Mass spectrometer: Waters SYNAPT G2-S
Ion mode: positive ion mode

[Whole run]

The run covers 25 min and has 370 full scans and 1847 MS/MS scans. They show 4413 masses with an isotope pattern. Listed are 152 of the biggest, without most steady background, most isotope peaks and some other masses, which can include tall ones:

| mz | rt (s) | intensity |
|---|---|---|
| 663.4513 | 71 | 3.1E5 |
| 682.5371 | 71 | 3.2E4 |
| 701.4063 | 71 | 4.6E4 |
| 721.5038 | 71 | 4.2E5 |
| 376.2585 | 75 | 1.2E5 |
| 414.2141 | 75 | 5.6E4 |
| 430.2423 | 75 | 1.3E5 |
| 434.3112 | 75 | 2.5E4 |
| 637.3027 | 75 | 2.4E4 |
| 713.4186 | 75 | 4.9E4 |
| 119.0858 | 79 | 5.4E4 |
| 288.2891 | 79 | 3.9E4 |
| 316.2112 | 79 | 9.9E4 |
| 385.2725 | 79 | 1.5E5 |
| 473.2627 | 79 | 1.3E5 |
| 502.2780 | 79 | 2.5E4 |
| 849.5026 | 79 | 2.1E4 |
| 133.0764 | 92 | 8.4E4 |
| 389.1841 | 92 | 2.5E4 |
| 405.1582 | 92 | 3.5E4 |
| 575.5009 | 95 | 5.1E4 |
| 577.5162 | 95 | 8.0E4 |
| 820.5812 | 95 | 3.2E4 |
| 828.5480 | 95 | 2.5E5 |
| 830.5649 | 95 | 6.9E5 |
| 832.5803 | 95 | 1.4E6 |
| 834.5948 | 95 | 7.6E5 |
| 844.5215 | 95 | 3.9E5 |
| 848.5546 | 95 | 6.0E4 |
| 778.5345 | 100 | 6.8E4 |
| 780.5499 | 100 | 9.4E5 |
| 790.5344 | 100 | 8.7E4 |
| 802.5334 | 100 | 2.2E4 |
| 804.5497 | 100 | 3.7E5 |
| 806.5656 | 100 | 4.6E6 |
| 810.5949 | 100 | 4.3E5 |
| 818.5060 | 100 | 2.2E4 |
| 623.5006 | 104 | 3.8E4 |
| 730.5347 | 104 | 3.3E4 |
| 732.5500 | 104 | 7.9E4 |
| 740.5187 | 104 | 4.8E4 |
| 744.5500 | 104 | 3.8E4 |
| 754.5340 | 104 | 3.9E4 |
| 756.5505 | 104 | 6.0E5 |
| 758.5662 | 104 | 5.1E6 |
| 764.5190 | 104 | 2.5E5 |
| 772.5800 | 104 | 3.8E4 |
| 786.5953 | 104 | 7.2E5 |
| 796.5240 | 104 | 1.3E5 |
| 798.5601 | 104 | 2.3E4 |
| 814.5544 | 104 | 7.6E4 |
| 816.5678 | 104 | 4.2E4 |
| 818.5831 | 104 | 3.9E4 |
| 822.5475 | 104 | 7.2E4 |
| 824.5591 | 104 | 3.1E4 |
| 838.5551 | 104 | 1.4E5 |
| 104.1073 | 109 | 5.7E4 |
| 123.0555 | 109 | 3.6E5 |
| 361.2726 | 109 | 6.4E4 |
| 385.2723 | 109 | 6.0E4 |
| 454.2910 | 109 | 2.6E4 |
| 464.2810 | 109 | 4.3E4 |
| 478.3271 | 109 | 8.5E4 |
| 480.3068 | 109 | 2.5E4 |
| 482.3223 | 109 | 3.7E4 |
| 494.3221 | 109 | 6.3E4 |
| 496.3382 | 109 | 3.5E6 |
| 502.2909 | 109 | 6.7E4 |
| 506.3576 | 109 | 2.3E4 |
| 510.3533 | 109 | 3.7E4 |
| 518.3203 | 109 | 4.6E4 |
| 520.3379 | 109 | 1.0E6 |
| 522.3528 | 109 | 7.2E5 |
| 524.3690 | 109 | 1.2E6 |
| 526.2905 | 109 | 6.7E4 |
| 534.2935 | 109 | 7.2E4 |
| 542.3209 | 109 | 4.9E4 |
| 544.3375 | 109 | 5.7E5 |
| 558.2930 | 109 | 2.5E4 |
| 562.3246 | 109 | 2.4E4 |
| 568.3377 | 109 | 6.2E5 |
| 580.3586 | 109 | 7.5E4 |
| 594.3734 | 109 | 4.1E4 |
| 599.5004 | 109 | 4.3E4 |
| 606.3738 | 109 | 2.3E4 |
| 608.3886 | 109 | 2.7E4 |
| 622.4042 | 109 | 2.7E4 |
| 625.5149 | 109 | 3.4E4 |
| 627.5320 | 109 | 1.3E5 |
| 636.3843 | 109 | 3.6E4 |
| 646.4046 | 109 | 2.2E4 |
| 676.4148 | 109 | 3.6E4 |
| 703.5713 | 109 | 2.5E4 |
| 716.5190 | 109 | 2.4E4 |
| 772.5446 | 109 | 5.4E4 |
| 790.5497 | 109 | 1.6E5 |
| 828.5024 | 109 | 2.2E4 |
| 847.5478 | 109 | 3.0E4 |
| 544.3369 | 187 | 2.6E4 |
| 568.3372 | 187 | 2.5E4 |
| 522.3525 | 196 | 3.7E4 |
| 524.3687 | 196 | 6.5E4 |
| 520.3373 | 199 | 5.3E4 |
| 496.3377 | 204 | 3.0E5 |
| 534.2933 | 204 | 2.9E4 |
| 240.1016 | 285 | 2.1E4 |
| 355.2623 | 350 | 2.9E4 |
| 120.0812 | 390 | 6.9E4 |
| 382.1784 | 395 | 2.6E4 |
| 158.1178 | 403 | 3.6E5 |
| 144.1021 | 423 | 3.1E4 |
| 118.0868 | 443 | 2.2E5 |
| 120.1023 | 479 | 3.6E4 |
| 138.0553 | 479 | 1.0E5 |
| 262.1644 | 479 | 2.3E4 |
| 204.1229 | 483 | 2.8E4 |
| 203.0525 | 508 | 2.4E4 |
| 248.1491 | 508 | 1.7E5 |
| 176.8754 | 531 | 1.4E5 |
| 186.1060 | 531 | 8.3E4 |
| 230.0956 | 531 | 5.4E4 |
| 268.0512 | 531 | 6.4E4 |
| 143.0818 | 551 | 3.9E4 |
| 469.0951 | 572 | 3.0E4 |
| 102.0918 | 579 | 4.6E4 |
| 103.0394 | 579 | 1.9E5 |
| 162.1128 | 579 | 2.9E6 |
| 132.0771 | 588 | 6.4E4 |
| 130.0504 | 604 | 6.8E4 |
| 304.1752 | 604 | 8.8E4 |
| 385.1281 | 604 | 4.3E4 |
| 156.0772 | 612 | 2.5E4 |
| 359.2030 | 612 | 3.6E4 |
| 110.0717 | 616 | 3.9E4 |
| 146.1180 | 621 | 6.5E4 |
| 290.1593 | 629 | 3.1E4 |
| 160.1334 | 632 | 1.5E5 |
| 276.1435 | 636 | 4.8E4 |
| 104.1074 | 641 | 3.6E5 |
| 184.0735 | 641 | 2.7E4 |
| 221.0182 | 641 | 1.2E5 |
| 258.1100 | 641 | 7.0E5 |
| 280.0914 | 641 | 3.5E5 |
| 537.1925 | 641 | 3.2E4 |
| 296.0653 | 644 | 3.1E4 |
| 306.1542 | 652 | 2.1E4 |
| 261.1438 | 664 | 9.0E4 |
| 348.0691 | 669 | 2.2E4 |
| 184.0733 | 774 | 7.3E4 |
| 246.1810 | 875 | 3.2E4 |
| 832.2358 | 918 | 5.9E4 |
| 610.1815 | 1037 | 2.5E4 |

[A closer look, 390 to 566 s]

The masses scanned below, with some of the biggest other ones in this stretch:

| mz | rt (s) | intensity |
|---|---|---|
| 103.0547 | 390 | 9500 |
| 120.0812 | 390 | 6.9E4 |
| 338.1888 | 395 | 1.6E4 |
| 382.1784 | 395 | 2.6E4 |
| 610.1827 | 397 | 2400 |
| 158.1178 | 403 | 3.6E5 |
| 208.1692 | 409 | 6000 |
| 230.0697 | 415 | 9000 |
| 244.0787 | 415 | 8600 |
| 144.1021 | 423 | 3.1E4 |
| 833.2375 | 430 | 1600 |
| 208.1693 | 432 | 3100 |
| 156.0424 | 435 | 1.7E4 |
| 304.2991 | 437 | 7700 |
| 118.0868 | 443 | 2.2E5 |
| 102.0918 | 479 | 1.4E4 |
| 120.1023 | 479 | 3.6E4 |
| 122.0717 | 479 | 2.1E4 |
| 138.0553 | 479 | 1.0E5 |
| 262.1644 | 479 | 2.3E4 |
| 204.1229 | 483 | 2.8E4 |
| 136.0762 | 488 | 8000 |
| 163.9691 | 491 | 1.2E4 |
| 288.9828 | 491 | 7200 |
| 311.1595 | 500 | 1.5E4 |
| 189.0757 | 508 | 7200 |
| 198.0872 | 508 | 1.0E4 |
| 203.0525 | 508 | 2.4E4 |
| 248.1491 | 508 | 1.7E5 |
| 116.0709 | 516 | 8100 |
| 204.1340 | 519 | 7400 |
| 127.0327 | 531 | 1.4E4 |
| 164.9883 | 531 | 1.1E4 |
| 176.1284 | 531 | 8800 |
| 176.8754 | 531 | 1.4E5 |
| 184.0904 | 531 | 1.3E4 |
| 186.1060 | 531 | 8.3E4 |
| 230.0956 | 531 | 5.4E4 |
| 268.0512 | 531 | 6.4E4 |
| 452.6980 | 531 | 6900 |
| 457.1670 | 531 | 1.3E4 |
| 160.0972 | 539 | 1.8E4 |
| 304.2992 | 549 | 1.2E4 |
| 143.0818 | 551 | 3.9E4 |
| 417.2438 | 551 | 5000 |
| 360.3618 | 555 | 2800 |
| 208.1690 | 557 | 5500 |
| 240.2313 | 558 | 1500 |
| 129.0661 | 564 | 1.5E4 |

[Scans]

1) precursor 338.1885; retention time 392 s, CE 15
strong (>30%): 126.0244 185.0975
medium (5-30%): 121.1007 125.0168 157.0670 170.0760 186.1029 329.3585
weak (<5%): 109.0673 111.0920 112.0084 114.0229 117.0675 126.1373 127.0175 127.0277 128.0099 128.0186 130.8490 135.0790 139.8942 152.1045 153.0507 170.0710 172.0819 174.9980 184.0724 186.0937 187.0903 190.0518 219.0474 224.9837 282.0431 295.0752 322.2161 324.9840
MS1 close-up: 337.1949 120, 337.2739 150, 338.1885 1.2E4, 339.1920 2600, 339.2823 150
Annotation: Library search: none. Ranked ion formulas (unconfirmed): C17H28N3O2S+ 0.31.

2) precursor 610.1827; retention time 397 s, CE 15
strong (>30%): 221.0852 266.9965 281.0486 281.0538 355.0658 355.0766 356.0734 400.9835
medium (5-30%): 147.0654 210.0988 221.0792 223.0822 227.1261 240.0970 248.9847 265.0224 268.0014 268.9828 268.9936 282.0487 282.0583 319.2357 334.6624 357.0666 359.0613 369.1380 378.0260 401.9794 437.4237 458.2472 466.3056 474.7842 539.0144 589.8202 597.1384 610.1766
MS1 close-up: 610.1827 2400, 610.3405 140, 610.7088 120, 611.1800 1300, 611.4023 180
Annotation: Likely siloxane background ion. This scan alone may not settle the call. Estimated probability 0.93.

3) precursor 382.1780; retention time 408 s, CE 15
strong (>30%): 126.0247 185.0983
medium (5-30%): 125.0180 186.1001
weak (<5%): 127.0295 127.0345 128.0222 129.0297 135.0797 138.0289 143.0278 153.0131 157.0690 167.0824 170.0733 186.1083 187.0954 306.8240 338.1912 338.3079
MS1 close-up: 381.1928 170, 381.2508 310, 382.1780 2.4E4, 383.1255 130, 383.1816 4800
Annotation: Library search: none. Ranked ion formulas (unconfirmed): C18H28N3O4S+ 0.31.

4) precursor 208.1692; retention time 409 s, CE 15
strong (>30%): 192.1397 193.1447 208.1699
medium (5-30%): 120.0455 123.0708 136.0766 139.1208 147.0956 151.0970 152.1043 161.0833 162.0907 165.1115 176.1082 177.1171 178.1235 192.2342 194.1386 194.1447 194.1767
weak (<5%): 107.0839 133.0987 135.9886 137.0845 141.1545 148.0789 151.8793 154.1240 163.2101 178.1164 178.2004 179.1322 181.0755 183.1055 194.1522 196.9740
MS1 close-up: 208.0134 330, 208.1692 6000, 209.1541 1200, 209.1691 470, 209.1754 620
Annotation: Best ion formula, uncertain: C13H22NO+. This scan alone may not settle the call.

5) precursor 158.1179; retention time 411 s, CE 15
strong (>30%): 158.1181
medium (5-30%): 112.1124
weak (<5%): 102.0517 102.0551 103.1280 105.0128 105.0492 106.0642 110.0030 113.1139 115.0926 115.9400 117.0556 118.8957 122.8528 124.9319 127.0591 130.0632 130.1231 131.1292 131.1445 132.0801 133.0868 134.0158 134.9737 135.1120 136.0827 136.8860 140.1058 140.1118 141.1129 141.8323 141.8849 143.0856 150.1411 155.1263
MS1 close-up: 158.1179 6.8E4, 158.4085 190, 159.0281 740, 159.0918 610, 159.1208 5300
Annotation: Best ion formula, uncertain: C8H16NO2+. This scan alone may not settle the call.

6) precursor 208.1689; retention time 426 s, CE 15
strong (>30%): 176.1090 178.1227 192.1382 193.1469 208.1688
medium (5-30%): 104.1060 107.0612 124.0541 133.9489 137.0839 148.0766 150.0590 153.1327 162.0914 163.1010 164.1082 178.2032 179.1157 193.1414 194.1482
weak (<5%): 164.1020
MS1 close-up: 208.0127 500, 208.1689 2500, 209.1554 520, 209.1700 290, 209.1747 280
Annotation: Best ion formula, uncertain: C13H22NO+. Estimated probability 0.84.
Peak assignments: 208.1688 = C13H22NO+ precursor; 193.1469 = C12H19NO+•; 192.1382 = C12H18NO+ (CH4 lost); 178.1227 = C11H16NO+ (C2H6 lost); 164.1082 = C10H14NO+ (C3H8 lost); 137.0839 = C8H11NO+•
Ranked candidates for C13H21NO [M+H]+: 6% CC(C)(C)c1cccc(C(C)(C)CO)n1 (in silico); 4% 2,6-ditert-butyl-1H-pyridin-4-one, CC(C)(C)c1cc(=O)cc(C(C)(C)C)[nH]1; 90% other

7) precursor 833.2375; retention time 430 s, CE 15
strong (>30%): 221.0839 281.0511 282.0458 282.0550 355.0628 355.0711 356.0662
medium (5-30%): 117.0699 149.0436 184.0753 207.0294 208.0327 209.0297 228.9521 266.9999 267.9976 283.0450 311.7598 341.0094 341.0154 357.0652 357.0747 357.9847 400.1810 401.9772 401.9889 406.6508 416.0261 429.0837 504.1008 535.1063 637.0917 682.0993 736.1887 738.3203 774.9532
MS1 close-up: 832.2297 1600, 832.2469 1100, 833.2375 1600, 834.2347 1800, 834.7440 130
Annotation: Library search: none. No confident formula. Small ions: 117.0699 C9H9+.

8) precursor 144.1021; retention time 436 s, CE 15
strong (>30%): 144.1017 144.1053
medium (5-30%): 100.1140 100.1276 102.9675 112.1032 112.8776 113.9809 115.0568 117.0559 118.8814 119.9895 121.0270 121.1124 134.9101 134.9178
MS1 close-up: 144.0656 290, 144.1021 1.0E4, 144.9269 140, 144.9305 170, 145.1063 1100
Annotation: Best ion formula, uncertain: C7H14NO2+. This scan alone may not settle the call.

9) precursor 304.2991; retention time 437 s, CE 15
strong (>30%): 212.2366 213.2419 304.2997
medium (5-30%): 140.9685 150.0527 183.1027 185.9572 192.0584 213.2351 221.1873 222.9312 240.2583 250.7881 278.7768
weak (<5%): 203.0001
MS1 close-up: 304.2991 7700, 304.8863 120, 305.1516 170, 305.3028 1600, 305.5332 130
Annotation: [M]+ of C21H38N; a weak lead is Benzododecinium, CCCCCCCCCCCC[N+](C)(C)Cc1ccccc1 or something close to it.

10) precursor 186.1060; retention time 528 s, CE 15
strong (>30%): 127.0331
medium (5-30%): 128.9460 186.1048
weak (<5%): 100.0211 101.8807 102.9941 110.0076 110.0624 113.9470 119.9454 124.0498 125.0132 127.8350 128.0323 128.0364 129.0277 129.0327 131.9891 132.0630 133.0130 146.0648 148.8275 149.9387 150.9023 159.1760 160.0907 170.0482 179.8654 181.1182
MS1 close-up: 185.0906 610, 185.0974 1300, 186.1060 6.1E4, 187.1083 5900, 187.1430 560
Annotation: Best ion formula, uncertain: C8H16N3S+. This spectrum alone may not be enough to confirm it. Estimated probability 0.66.
Peak assignments: 186.1048 = C8H16N3S+ precursor; 127.0331 = C5H7N2S+ (C3H9N lost)

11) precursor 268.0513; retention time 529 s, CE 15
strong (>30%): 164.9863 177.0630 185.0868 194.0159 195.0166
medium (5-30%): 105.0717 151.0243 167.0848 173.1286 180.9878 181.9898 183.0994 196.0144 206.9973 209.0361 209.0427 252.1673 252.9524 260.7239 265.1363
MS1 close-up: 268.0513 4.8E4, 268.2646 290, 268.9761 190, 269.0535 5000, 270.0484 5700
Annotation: Best ion formula, uncertain: C9H15KN3O2S+. Another ion of the same compound would help confirm this. Much of the strong signal is not assigned to this ion.

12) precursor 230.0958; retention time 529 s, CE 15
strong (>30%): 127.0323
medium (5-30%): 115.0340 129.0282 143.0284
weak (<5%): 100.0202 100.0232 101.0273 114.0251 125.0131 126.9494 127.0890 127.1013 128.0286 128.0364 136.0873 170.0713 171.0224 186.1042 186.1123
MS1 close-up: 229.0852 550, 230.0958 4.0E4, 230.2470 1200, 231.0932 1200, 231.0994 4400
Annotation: The ion is C9H16N3O2S+. This scan alone may not settle the call. Estimated probability 0.97.
Peak assignments: 143.0284 = C5H7N2OS+ (C4H9NO lost); 127.0323 = C5H7N2S+ (C4H9NO2 lost)

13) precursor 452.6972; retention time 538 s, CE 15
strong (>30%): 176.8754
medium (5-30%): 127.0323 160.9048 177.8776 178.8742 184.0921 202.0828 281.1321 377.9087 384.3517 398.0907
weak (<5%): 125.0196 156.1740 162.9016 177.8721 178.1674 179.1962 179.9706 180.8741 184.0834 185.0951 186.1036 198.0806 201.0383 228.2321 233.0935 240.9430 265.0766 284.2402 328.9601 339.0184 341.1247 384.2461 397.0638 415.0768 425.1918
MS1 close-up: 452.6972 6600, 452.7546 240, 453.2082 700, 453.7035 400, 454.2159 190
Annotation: Likely inorganic or metal-containing ion. This scan alone may not settle the call. Estimated probability 0.78.

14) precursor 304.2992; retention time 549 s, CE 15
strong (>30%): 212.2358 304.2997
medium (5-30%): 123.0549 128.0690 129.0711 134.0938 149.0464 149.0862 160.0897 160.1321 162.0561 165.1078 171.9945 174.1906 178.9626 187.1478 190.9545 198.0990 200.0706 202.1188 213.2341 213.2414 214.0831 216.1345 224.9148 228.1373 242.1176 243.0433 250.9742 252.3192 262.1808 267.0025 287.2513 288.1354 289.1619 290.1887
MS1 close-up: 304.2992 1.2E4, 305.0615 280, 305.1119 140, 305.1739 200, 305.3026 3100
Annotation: Best ion formula, uncertain: C21H38N+.

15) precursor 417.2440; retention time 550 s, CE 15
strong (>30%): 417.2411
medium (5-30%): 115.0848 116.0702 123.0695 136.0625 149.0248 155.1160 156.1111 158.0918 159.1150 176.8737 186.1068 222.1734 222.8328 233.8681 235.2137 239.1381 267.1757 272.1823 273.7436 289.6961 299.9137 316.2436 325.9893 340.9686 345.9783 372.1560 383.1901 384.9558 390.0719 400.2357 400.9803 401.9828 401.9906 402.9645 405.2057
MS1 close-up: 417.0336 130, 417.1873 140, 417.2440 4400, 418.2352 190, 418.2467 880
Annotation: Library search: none. No confident formula. Small ions: 116.0702 C5H10NO2+.

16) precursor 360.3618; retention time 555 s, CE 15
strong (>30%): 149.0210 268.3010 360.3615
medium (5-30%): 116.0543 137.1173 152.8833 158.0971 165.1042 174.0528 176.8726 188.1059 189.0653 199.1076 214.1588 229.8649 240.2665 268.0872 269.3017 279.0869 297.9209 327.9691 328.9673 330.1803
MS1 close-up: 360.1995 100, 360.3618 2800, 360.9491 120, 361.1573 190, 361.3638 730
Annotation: [M]+ of C25H46N; a weak lead is Cetalkonium, CCCCCCCCCCCCCCCC[N+](C)(C)Cc1ccccc1 or something close to it.

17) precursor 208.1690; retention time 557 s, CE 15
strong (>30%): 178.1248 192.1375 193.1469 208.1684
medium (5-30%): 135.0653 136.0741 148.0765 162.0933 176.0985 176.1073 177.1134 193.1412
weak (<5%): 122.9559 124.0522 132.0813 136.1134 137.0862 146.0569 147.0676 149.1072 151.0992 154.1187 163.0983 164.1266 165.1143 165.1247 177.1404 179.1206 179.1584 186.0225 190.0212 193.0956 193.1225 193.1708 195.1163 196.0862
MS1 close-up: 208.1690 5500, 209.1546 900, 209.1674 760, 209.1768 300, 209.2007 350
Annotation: Best ion formula, uncertain: C13H22NO+.

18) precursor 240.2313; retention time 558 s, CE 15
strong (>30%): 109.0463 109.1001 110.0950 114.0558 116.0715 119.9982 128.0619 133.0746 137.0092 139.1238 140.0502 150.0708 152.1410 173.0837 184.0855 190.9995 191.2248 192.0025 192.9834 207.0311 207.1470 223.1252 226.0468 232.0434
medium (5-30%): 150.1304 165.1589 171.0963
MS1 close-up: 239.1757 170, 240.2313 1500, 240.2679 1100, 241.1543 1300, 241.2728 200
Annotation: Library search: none. No confident formula. The spectrum may be mixed.

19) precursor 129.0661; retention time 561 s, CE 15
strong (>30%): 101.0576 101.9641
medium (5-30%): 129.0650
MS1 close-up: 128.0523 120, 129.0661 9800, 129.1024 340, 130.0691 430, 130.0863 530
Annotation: Best ion formula, uncertain: C5H9N2O2+. This scan alone may not settle the call. Much of the strong signal is not assigned to this ion.

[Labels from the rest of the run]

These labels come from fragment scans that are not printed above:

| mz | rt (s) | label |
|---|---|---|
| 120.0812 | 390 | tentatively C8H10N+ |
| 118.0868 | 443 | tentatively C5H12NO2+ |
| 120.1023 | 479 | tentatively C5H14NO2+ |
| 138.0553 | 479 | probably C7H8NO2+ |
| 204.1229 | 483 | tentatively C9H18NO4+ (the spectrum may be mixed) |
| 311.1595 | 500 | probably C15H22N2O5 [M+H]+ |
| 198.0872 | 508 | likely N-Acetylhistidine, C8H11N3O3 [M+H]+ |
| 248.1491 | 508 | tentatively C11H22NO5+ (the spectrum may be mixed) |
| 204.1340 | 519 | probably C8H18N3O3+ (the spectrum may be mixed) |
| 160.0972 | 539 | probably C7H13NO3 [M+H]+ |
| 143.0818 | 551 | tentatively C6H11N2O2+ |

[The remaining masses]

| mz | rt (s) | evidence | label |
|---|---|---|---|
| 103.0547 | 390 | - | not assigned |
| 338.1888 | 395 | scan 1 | not assigned |
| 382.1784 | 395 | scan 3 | not assigned |
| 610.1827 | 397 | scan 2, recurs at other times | probably a siloxane background ion (perhaps background, or a peak's tail) |
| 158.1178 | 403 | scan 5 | tentatively C8H16NO2+ |
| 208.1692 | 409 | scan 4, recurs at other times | tentatively C13H22NO+ (perhaps background, or a peak's tail) |
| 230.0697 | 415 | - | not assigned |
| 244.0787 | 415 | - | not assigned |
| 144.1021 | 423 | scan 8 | tentatively C7H14NO2+ |
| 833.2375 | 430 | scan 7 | not assigned |
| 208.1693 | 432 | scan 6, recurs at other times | tentatively C13H22NO+ (perhaps background, or a peak's tail) |
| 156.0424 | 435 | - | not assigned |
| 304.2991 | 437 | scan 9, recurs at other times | tentatively Benzododecinium or an isomer, C21H38N [M]+, usually a lab contaminant (perhaps background, or a peak's tail) |
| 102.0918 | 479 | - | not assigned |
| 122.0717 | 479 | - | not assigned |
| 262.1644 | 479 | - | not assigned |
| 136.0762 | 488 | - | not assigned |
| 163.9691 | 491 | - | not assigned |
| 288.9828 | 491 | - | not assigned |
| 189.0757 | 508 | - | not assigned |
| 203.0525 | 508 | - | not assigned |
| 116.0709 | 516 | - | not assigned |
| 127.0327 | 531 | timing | probably an in-source fragment of the molecule that gives 186.1060 (tentatively C8H16N3S+) |
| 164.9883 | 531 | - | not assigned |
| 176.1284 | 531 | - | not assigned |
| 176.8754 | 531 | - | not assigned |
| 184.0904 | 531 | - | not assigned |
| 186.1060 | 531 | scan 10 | tentatively C8H16N3S+ |
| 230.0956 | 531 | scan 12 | probably C9H16N3O2S+ |
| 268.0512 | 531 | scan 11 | tentatively C9H15KN3O2S+ (the spectrum may be mixed) |
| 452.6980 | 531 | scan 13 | probably an inorganic or metal-containing ion |
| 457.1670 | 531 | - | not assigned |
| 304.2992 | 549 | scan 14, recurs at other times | tentatively C21H38N+ (perhaps background, or a peak's tail) |
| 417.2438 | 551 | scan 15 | not assigned |
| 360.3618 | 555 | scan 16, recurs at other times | tentatively Cetalkonium or an isomer, C25H46N [M]+, usually a lab contaminant (perhaps background, or a peak's tail) |
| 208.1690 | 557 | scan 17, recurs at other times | tentatively C13H22NO+ (perhaps background, or a peak's tail) |
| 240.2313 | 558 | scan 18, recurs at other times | not assigned (perhaps background, or a peak's tail) |
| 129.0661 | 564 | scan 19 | tentatively C5H9N2O2+ (the spectrum may be mixed) |